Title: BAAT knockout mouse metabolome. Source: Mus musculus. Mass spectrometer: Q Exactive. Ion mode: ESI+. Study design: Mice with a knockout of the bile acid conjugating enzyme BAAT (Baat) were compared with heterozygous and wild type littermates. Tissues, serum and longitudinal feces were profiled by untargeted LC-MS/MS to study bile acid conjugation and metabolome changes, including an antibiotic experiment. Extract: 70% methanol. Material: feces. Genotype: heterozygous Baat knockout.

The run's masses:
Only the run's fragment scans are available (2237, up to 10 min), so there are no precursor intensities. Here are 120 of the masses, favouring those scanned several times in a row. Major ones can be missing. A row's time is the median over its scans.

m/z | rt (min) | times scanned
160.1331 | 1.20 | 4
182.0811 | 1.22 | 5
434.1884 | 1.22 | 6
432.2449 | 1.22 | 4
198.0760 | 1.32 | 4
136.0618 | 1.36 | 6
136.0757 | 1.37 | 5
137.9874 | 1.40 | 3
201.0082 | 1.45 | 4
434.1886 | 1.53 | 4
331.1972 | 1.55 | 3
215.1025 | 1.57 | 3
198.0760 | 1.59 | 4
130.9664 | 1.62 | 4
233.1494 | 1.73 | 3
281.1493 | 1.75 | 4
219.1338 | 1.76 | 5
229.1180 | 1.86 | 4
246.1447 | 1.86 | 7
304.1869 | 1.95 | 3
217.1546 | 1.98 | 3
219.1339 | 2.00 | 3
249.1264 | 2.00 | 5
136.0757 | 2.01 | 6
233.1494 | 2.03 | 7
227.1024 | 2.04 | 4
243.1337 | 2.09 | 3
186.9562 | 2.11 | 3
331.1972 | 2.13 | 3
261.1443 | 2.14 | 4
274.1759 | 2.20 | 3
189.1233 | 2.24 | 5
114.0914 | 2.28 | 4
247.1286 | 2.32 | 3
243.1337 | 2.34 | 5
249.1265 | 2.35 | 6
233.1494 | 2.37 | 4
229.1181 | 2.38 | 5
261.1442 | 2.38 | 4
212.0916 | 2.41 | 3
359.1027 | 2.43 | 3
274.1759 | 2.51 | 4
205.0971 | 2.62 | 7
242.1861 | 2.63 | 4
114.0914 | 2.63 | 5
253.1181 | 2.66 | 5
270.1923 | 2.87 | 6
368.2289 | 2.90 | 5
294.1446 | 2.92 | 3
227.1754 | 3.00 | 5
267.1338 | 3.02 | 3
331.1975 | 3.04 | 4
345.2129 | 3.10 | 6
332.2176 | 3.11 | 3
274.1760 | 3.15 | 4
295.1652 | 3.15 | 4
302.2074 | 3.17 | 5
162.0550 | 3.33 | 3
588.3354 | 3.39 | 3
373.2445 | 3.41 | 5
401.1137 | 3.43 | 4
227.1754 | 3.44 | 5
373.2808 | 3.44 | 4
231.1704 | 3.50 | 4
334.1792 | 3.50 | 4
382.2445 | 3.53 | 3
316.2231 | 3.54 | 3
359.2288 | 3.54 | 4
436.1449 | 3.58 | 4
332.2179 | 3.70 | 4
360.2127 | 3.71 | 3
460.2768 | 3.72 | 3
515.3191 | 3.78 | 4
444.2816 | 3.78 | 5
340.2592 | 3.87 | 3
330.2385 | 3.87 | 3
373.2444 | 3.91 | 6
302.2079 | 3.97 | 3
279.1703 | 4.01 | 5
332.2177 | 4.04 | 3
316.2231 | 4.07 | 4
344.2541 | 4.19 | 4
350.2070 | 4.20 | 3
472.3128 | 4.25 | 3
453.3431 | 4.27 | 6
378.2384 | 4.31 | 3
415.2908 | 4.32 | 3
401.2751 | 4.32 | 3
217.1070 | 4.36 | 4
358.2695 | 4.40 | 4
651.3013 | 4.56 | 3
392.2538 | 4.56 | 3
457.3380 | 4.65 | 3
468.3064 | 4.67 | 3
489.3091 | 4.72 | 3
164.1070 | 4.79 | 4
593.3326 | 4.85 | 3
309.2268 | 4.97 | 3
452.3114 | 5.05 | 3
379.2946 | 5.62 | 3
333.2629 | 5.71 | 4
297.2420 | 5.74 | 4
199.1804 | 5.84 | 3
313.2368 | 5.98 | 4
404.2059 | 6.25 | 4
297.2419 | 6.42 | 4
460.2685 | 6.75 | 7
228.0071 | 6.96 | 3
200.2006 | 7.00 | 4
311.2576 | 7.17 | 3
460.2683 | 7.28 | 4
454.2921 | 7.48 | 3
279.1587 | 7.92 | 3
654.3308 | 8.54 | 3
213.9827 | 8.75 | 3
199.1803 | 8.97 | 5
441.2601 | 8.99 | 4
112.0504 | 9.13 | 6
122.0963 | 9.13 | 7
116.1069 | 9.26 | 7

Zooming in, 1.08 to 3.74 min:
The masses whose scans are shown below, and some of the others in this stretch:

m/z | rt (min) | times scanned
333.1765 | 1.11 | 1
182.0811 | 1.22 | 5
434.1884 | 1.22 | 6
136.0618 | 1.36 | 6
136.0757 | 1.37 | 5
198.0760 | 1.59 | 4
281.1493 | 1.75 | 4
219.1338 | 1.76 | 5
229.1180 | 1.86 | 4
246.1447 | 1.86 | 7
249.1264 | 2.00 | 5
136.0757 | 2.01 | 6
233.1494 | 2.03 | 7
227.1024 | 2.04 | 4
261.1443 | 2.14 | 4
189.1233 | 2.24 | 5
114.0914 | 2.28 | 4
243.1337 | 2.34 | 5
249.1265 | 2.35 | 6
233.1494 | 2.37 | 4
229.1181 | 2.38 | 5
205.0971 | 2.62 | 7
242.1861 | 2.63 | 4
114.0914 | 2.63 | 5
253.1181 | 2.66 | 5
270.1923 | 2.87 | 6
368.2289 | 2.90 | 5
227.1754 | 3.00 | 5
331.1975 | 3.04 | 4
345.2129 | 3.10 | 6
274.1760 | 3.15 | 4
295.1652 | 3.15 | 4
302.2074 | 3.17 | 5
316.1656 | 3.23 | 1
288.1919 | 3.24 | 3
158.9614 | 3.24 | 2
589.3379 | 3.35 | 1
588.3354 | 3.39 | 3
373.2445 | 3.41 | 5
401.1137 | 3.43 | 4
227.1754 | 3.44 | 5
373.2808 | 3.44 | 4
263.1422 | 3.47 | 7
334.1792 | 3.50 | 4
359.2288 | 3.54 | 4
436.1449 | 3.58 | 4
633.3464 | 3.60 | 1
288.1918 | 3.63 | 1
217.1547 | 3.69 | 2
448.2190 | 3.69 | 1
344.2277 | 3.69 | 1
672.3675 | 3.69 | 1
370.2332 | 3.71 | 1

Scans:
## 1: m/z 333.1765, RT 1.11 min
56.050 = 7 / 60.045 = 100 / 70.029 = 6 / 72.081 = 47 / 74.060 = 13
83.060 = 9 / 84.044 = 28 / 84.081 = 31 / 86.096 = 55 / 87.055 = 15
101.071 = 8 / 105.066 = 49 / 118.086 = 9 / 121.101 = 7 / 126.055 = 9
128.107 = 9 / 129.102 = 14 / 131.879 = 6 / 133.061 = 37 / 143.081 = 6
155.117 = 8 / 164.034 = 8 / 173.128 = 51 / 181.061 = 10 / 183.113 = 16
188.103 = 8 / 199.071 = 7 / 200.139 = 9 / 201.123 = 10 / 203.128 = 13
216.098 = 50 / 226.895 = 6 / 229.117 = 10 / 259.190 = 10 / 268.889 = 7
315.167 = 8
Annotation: [M+H]+ of C13H24N4O6; a weak lead is Ser-Gln-Val, CC(C)C(NC(=O)C(CCC(N)=O)NC(=O)C(N)CO)C(=O)O or something close to it. (p = 0.65).
Annotated peaks:
  315.167 C13H23N4O5+
  216.098 C8H14N3O4+
  203.128 C10H19O4+
  201.123 C9H17N2O3+
  200.139 C9H18N3O2+
  199.071 C8H11N2O4+
  188.103 C7H14N3O3+
  183.113 C9H15N2O2+
  181.061 C8H9N2O3+
  173.128 C8H17N2O2+
  164.034 C8H6NO3+
  155.117 C8H15N2O+
  143.081 C6H11N2O2+
  133.061 C4H9N2O3+
  129.102 C6H13N2O+
  128.107 C7H14NO+
  126.055 C6H8NO2+
  121.101 C9H13+
  118.086 C5H12NO2+
  105.066 C3H9N2O2+
  101.071 C4H9N2O+
  87.055 C3H7N2O+
  86.096 C5H12N+
  84.081 C5H10N+
  84.044 C4H6NO+
  83.060 C4H7N2+
  74.060 C3H8NO+
  72.081 C4H10N+
  70.029 C3H4NO+
  60.045 C2H6NO+
  56.050 C3H6N+

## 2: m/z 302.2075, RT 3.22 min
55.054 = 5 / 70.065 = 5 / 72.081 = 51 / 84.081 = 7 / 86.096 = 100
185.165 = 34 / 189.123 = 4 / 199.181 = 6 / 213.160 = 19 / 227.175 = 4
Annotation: [M+H]+ of C14H27N3O4; a weak lead is Ile-Val-Ala, CCC(C)C(N)C(=O)NC(C(=O)NC(C)C(=O)O)C(C)C or something close to it. (p = 0.51). Class: Polypeptides.
Annotated peaks:
  227.175 C12H23N2O2+
  213.160 C11H21N2O2+
  199.181 C11H23N2O+
  185.165 C10H21N2O+
  86.096 C5H12N+
  84.081 C5H10N+
  72.081 C4H10N+
  70.065 C4H8N+
  55.054 C4H7+
Structure candidates for C14H27N3O4 [M+H]+, most likely first:
  Ile-Val-Ala, CCC(C)C(N)C(=O)NC(C(=O)NC(C)C(=O)O)C(C)C: 0.24
  Val-Ile-Ala, CCC(C)C(NC(=O)C(N)C(C)C)C(=O)NC(C)C(=O)O: 0.04
  Leu-Val-Ala, CC(C)CC(N)C(=O)NC(C(=O)NC(C)C(=O)O)C(C)C: 0.03
  not listed: 0.69

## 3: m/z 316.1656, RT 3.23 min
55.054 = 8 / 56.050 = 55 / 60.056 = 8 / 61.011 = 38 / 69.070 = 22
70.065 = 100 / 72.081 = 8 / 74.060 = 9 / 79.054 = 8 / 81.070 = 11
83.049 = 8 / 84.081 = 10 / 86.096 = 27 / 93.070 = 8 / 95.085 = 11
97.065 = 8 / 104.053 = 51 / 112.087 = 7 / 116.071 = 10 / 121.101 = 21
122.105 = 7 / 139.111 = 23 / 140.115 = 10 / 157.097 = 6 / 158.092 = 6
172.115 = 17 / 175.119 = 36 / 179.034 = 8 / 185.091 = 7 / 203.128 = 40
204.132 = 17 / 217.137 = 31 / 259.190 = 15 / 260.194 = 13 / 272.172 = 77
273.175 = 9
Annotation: By mass alone: 158.092 C6H12N3O2+, 157.097 C7H13N2O2+, 139.111 C9H15O+, 121.101 C9H13+, 116.071 C5H10NO2+, 112.087 C5H10N3+, 97.065 C6H9O+, 95.085 C7H11+, 93.070 C7H9+, 86.096 C5H12N+, 84.081 C5H10N+, 83.049 C5H7O+, 81.070 C6H9+, 79.054 C6H7+, 74.060 C3H8NO+, 72.081 C4H10N+, 70.065 C4H8N+, 69.070 C5H9+, 56.050 C3H6N+, 55.054 C4H7+. Possible markers: 86.096 (leucine or isoleucine immonium), 70.065 (proline immonium). Formula: undetermined. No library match.

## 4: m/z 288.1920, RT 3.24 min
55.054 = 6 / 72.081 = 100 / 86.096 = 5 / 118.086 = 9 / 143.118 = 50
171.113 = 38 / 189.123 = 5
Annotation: [M+H]+ of C13H25N3O4; probably Ala-Val-Val, CC(N)C(=O)NC(C(=O)NC(C(=O)O)C(C)C)C(C)C or a near isomer. (p = 0.71). Class: Polypeptides.
Annotated peaks:
  189.123 C8H17N2O3+
  171.113 C8H15N2O2+
  143.118 C7H15N2O+
  118.086 C5H12NO2+
  86.096 C5H12N+
  72.081 C4H10N+
  55.054 C4H7+

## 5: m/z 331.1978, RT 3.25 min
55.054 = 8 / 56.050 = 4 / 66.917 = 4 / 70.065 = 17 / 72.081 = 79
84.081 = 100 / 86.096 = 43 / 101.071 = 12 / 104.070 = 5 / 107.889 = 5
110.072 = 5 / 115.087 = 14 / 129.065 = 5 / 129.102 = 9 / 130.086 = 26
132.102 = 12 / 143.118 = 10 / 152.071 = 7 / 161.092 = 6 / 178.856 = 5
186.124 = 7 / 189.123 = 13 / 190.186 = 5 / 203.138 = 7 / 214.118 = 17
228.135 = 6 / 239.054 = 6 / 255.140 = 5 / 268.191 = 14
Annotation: Ion formula probably C14H27N4O5+. (p = 0.54).
Annotated peaks:
  228.135 C10H18N3O3+
  214.118 C9H16N3O3+
  203.138 C9H19N2O3+
  189.123 C8H17N2O3+
  186.124 C8H16N3O2+
  161.092 C6H13N2O3+
  152.071 C8H10NO2+
  143.118 C7H15N2O+
  132.102 C6H14NO2+
  130.086 C6H12NO2+
  129.102 C6H13N2O+
  129.065 C5H9N2O2+
  115.087 C5H11N2O+
  110.072 C5H8N3+
  101.071 C4H9N2O+
  86.096 C5H12N+
  84.081 C5H10N+
  72.081 C4H10N+
  70.065 C4H8N+
  56.050 C3H6N+
  55.054 C4H7+

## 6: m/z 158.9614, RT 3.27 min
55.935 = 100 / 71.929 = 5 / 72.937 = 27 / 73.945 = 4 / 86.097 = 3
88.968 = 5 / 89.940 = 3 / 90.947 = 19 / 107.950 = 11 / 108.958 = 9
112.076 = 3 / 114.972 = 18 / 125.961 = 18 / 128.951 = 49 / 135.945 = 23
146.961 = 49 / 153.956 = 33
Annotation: Reads as salt cluster ion. (p = 0.80)

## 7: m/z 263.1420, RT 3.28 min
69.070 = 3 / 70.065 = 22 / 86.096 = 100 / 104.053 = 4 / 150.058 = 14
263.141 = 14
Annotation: C11H23N2O3S+; most likely C11H22N2O3S as [M+H]+. No structure assigned. (p = 0.95). Class: Carboxylic acids and derivatives.
Annotated peaks:
  263.141 C11H23N2O3S+ (precursor)
  150.058 C5H12NO2S+
  86.096 C5H12N+
  70.065 C4H8N+
Structure candidates for C11H22N2O3S [M+H]+, most likely first:
  Leu-met, CSCCC(NC(=O)C(N)CC(C)C)C(=O)O: 0.17
  H-Ile-Met-OH, CCC(C)C(N)C(=O)NC(CCSC)C(=O)O: 0.07
  not listed: 0.76

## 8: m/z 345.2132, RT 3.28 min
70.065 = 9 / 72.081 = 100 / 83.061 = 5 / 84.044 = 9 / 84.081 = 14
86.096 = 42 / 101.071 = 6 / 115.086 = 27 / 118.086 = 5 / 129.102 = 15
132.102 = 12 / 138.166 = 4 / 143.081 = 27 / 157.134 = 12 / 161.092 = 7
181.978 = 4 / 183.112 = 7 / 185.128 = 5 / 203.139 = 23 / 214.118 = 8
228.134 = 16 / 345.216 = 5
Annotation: C15H29N4O5+; most likely C15H28N4O5 as [M+H]+. No structure assigned. A better scan would help confirm this. (p = 0.88).
Annotated peaks:
  345.216 C15H29N4O5+ (precursor)
  228.134 C10H18N3O3+
  214.118 C9H16N3O3+
  203.139 C9H19N2O3+
  185.128 C9H17N2O2+
  183.112 C9H15N2O2+
  161.092 C6H13N2O3+
  157.134 C8H17N2O+
  143.081 C6H11N2O2+
  132.102 C6H14NO2+
  129.102 C6H13N2O+
  118.086 C5H12NO2+
  115.086 C5H11N2O+
  101.071 C4H9N2O+
  86.096 C5H12N+
  84.081 C5H10N+
  84.044 C4H6NO+
  83.061 C4H7N2+
  72.081 C4H10N+
  70.065 C4H8N+

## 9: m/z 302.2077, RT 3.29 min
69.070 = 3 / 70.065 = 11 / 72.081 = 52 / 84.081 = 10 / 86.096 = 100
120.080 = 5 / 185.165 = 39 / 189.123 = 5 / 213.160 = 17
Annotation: [M+H]+ of C14H27N3O4; a weak lead is Ile-Val-Ala, CCC(C)C(N)C(=O)NC(C(=O)NC(C)C(=O)O)C(C)C or something close to it. (p = 0.51). Class: Polypeptides.
Annotated peaks:
  213.160 C11H21N2O2+
  189.123 C8H17N2O3+
  185.165 C10H21N2O+
  120.080 C8H10N+
  86.096 C5H12N+
  84.081 C5H10N+
  72.081 C4H10N+
  70.065 C4H8N+
Structure candidates for C14H27N3O4 [M+H]+, most likely first:
  Ile-Val-Ala, CCC(C)C(N)C(=O)NC(C(=O)NC(C)C(=O)O)C(C)C: 0.24
  Val-Ile-Ala, CCC(C)C(NC(=O)C(N)C(C)C)C(=O)NC(C)C(=O)O: 0.04
  Leu-Val-Ala, CC(C)CC(N)C(=O)NC(C(=O)NC(C)C(=O)O)C(C)C: 0.03
  not listed: 0.69

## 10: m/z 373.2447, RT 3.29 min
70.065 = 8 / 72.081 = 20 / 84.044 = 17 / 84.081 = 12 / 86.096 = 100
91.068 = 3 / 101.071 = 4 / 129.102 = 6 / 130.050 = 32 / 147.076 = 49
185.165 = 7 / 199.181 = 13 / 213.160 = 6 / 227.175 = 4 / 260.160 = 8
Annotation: [M+H]+ of C17H32N4O5; a weak lead is Ile-Ile-Gln, CCC(C)C(N)C(=O)NC(C(=O)NC(CCC(N)=O)C(=O)O)C(C)CC or something close to it. (p = 0.52). Class: Polypeptides.
Annotated peaks:
  260.160 C11H22N3O4+
  213.160 C11H21N2O2+
  199.181 C11H23N2O+
  185.165 C10H21N2O+
  147.076 C5H11N2O3+
  130.050 C5H8NO3+
  129.102 C6H13N2O+
  86.096 C5H12N+
  84.081 C5H10N+
  84.044 C4H6NO+
  72.081 C4H10N+
  70.065 C4H8N+
Structure candidates for C17H32N4O5 [M+H]+, most likely first:
  Ile-Ile-Gln, CCC(C)C(N)C(=O)NC(C(=O)NC(CCC(N)=O)C(=O)O)C(C)CC: 0.17
  Ile-Leu-Gln, CCC(C)C(N)C(=O)NC(CC(C)C)C(=O)NC(CCC(N)=O)C(=O)O: 0.05
  Leu-Ile-Gln, CCC(C)C(NC(=O)C(N)CC(C)C)C(=O)NC(CCC(N)=O)C(=O)O: 0.04
  Leu-Leu-Gln, CC(C)CC(N)C(=O)NC(CC(C)C)C(=O)NC(CCC(N)=O)C(=O)O: 0.04
  not listed: 0.70

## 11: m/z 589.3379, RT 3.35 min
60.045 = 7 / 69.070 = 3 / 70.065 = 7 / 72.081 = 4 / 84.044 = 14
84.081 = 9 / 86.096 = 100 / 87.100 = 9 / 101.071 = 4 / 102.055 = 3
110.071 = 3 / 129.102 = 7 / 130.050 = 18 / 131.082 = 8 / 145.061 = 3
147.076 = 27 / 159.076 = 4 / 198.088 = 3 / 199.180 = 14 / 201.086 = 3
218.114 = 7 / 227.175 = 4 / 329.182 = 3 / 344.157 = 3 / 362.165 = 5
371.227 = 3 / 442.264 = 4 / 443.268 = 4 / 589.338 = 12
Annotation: C26H49N6O7S+; most likely C26H48N6O7S as [M+H]+. No structure assigned. (p = 0.89). Class: Polypeptides. A better scan would help confirm this.
Annotated peaks:
  589.338 C26H49N6O7S+ (precursor)
  227.175 C12H23N2O2+
  199.180 C11H23N2O+
  159.076 C6H11N2O3+
  147.076 C5H11N2O3+
  131.082 C5H11N2O2+
  130.050 C5H8NO3+
  129.102 C6H13N2O+
  101.071 C4H9N2O+
  86.096 C5H12N+
  84.081 C5H10N+
  84.044 C4H6NO+
  72.081 C4H10N+
  70.065 C4H8N+
  60.045 C2H6NO+

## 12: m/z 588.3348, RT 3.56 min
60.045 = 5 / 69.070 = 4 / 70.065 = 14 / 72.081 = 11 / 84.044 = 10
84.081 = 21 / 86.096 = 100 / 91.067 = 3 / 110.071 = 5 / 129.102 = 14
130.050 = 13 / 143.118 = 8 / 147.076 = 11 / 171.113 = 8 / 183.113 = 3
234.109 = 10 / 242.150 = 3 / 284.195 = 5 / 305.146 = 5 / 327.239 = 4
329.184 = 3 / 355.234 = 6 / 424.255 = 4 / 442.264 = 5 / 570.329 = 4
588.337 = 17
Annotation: Ion formula probably C25H46N7O9+. Another ion of the same compound would help confirm this. (p = 0.64).
Annotated peaks:
  588.337 C25H46N7O9+ (precursor)
  442.264 C20H36N5O6+
  355.234 C17H31N4O4+
  305.146 C11H21N4O6+
  171.113 C8H15N2O2+
  147.076 C5H11N2O3+
  143.118 C7H15N2O+
  130.050 C5H8NO3+
  129.102 C6H13N2O+
  110.071 C5H8N3+
  86.096 C5H12N+
  84.081 C5H10N+
  84.044 C4H6NO+
  72.081 C4H10N+
  70.065 C4H8N+
  69.070 C5H9+
  60.045 C2H6NO+

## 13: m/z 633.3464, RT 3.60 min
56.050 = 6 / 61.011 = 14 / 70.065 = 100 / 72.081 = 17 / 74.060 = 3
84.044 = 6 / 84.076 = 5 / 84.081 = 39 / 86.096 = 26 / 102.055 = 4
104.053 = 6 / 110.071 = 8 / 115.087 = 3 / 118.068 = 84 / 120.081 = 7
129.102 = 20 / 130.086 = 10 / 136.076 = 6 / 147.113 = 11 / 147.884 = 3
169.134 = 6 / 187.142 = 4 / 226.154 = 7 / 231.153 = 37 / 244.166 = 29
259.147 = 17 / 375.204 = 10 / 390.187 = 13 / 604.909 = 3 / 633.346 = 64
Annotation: By mass alone: 169.134 C9H17N2O+, 147.113 C6H15N2O2+, 136.076 C8H10NO+, 130.086 C6H12NO2+, 129.102 C6H13N2O+, 120.081 C8H10N+, 110.071 C5H8N3+, 86.096 C5H12N+, 84.081 C5H10N+, 84.044 C4H6NO+, 72.081 C4H10N+, 70.065 C4H8N+, 56.050 C3H6N+. Possible markers: 86.096 (leucine or isoleucine immonium), 84.081 (lysine or pipecolate immonium), 70.065 (proline immonium). Formula: undetermined. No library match.

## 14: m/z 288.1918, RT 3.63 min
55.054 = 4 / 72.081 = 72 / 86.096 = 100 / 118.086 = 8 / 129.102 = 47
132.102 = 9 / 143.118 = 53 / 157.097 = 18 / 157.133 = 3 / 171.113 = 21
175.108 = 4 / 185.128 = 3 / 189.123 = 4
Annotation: C13H26N3O4+; most likely C13H25N3O4 as [M+H]+. No structure assigned. (p = 0.98).
Annotated peaks:
  189.123 C8H17N2O3+
  171.113 C8H15N2O2+
  157.097 C7H13N2O2+
  143.118 C7H15N2O+
  132.102 C6H14NO2+
  129.102 C6H13N2O+
  118.086 C5H12NO2+
  86.096 C5H12N+
  72.081 C4H10N+
  55.054 C4H7+
Structure candidates for C13H25N3O4 [M+H]+, most likely first:
  Gly-Ile-Val, CCC(C)C(NC(=O)CN)C(=O)NC(C(=O)O)C(C)C: 0.23
  Gly-Leu-Val, CC(C)CC(NC(=O)CN)C(=O)NC(C(=O)O)C(C)C: 0.07
  not listed: 0.70

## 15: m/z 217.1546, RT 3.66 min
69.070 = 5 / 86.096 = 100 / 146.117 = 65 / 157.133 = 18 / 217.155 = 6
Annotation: C10H21N2O3+; most likely C10H20N2O3 as [M+H]+. No structure assigned. (p = 0.99). Class: Carboxylic acids and derivatives.
Annotated peaks:
  217.155 C10H21N2O3+ (precursor)
  157.133 C8H17N2O+
  146.117 C7H16NO2+
  86.096 C5H12N+
  69.070 C5H9+

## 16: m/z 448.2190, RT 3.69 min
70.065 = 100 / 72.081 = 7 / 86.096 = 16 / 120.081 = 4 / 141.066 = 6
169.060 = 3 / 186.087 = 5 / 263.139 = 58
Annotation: C21H30N5O6+; most likely C21H29N5O6 as [M+H]+. No structure assigned. (p = 0.99). Class: Polypeptides.
Annotated peaks:
  263.139 C14H19N2O3+
  186.087 C7H12N3O3+
  141.066 C6H9N2O2+
  120.081 C8H10N+
  86.096 C5H12N+
  72.081 C4H10N+
  70.065 C4H8N+
Structure candidates for C21H29N5O6 [M+H]+, most likely first:
  CC(NC(=O)C(N)CC(N)=O)C(=O)N1CCCC1C(=O)NC(Cc1ccccc1)C(=O)O (in silico): 0.13
  NCC(=O)NC(CCC(N)=O)C(=O)N1CCCC1C(=O)NC(Cc1ccccc1)C(=O)O: 0.10
  not listed: 0.77

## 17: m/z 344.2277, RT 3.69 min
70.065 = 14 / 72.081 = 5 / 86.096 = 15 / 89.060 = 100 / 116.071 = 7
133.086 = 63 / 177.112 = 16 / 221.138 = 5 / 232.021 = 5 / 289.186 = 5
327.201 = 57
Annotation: C14H30O8, seen as [M+NH4]+; assigned to heptaethylene glycol, OCCOCCOCCOCCOCCOCCOCCO. (p = 0.93). Class: Organooxygen compounds.
Annotated peaks:
  327.201 C14H31O8+
  177.112 C8H17O4+ (piece *CCOCCOCCOCCO)
  133.086 C6H13O3+ (piece *CCOCCOCCO)
  89.060 C4H9O2+ (piece *CCOCCO)
Structure candidates for C14H30O8 [M+NH4]+, most likely first:
  heptaethylene glycol, OCCOCCOCCOCCOCCOCCOCCO: 0.93
  not listed: 0.07

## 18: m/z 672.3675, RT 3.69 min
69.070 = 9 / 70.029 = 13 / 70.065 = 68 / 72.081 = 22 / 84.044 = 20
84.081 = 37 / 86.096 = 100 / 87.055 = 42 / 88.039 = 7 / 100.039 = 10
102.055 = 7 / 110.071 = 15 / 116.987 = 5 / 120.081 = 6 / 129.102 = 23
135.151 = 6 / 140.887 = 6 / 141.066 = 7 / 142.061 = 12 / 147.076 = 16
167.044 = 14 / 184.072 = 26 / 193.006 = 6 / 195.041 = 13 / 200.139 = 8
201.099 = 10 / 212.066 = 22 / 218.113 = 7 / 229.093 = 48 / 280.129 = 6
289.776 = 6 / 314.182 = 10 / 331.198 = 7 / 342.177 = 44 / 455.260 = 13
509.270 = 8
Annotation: By mass alone: 147.076 C5H11N2O3+, 142.061 C5H8N3O2+, 141.066 C6H9N2O2+, 129.102 C6H13N2O+, 120.081 C8H10N+, 110.071 C5H8N3+, 102.055 C4H8NO2+, 100.039 C4H6NO2+, 88.039 C3H6NO2+, 87.055 C3H7N2O+, 86.096 C5H12N+, 84.081 C5H10N+, 84.044 C4H6NO+, 72.081 C4H10N+, 70.065 C4H8N+, 70.029 C3H4NO+, 69.070 C5H9+. Possible markers: 110.071 (histidine immonium), 84.081 (lysine or pipecolate immonium), 84.044 (glutamate or glutamine fragment). Formula: undetermined. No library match.

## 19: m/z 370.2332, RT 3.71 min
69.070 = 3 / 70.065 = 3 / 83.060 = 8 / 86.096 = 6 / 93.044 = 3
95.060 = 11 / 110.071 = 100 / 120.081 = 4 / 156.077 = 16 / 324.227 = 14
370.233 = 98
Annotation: Ion formula probably C18H32N3O5+. (p = 0.84). Class: Carboxylic acids and derivatives.
Annotated peaks:
  370.233 C18H32N3O5+ (precursor)
  324.227 C17H30N3O3+
  156.077 C6H10N3O2+
  110.071 C5H8N3+
  95.060 C5H7N2+
  86.096 C5H12N+
  83.060 C4H7N2+

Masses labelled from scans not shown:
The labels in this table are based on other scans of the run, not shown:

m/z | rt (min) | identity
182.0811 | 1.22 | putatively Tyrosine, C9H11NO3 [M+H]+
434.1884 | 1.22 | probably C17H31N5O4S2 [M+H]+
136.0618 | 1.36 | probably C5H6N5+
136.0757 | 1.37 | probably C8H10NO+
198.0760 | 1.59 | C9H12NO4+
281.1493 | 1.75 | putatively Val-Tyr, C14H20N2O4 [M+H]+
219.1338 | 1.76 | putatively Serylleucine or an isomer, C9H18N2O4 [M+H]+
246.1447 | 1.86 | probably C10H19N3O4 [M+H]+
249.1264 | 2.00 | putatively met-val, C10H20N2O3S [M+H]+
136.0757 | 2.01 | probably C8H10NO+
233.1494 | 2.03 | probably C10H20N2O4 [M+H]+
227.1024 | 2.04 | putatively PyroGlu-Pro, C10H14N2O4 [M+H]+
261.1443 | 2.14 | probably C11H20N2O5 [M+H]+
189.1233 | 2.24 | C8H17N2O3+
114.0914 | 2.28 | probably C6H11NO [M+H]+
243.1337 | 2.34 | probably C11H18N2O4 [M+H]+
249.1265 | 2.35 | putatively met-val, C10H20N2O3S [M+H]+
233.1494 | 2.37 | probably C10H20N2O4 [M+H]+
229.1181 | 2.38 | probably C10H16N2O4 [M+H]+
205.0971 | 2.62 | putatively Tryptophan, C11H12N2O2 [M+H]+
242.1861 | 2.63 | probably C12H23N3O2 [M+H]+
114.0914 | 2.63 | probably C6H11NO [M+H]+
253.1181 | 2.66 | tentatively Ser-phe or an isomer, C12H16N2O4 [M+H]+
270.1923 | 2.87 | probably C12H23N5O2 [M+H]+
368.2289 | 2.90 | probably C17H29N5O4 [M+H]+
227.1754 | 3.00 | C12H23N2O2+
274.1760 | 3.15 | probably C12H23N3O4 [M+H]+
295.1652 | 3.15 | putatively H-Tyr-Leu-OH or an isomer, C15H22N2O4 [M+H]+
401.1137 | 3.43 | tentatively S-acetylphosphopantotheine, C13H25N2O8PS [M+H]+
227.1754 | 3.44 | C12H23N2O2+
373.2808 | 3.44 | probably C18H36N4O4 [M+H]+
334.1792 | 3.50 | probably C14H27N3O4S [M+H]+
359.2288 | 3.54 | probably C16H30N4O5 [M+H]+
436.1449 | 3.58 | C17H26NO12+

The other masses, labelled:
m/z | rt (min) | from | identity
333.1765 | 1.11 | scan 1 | tentatively Ser-Gln-Val or an isomer, C13H24N4O6 [M+H]+
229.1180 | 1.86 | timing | probably [M+H-NH3]+ of the molecule that gives 246.1447 (C10H19N3O4)
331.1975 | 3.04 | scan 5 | tentatively C14H27N4O5+
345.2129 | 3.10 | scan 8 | probably C15H28N4O5 [M+H]+
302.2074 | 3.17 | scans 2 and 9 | tentatively Ile-Val-Ala or an isomer, C14H27N3O4 [M+H]+
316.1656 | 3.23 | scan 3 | unassigned
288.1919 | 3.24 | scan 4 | likely Ala-Val-Val or an isomer, C13H25N3O4 [M+H]+
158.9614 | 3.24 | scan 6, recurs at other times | probably a salt cluster ion (perhaps background, or a peak's tail)
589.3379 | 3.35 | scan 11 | probably C26H48N6O7S [M+H]+
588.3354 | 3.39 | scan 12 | tentatively C25H46N7O9+
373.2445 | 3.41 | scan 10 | tentatively Ile-Ile-Gln or an isomer, C17H32N4O5 [M+H]+
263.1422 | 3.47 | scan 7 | probably C11H22N2O3S [M+H]+
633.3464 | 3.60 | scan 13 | unassigned
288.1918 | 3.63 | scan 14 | probably C13H25N3O4 [M+H]+
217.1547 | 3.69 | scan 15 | probably C10H20N2O3 [M+H]+
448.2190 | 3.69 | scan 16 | probably C21H29N5O6 [M+H]+
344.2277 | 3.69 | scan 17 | heptaethylene glycol, C14H30O8 [M+NH4]+, usually a lab contaminant
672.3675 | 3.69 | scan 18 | unassigned
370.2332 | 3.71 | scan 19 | tentatively C18H32N3O5+

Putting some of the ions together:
- At 1.86 min, 2 masses probably come from one molecule, C10H19N3O4: 246.1447 [M+H]+ and 229.1180 [M+H-NH3]+.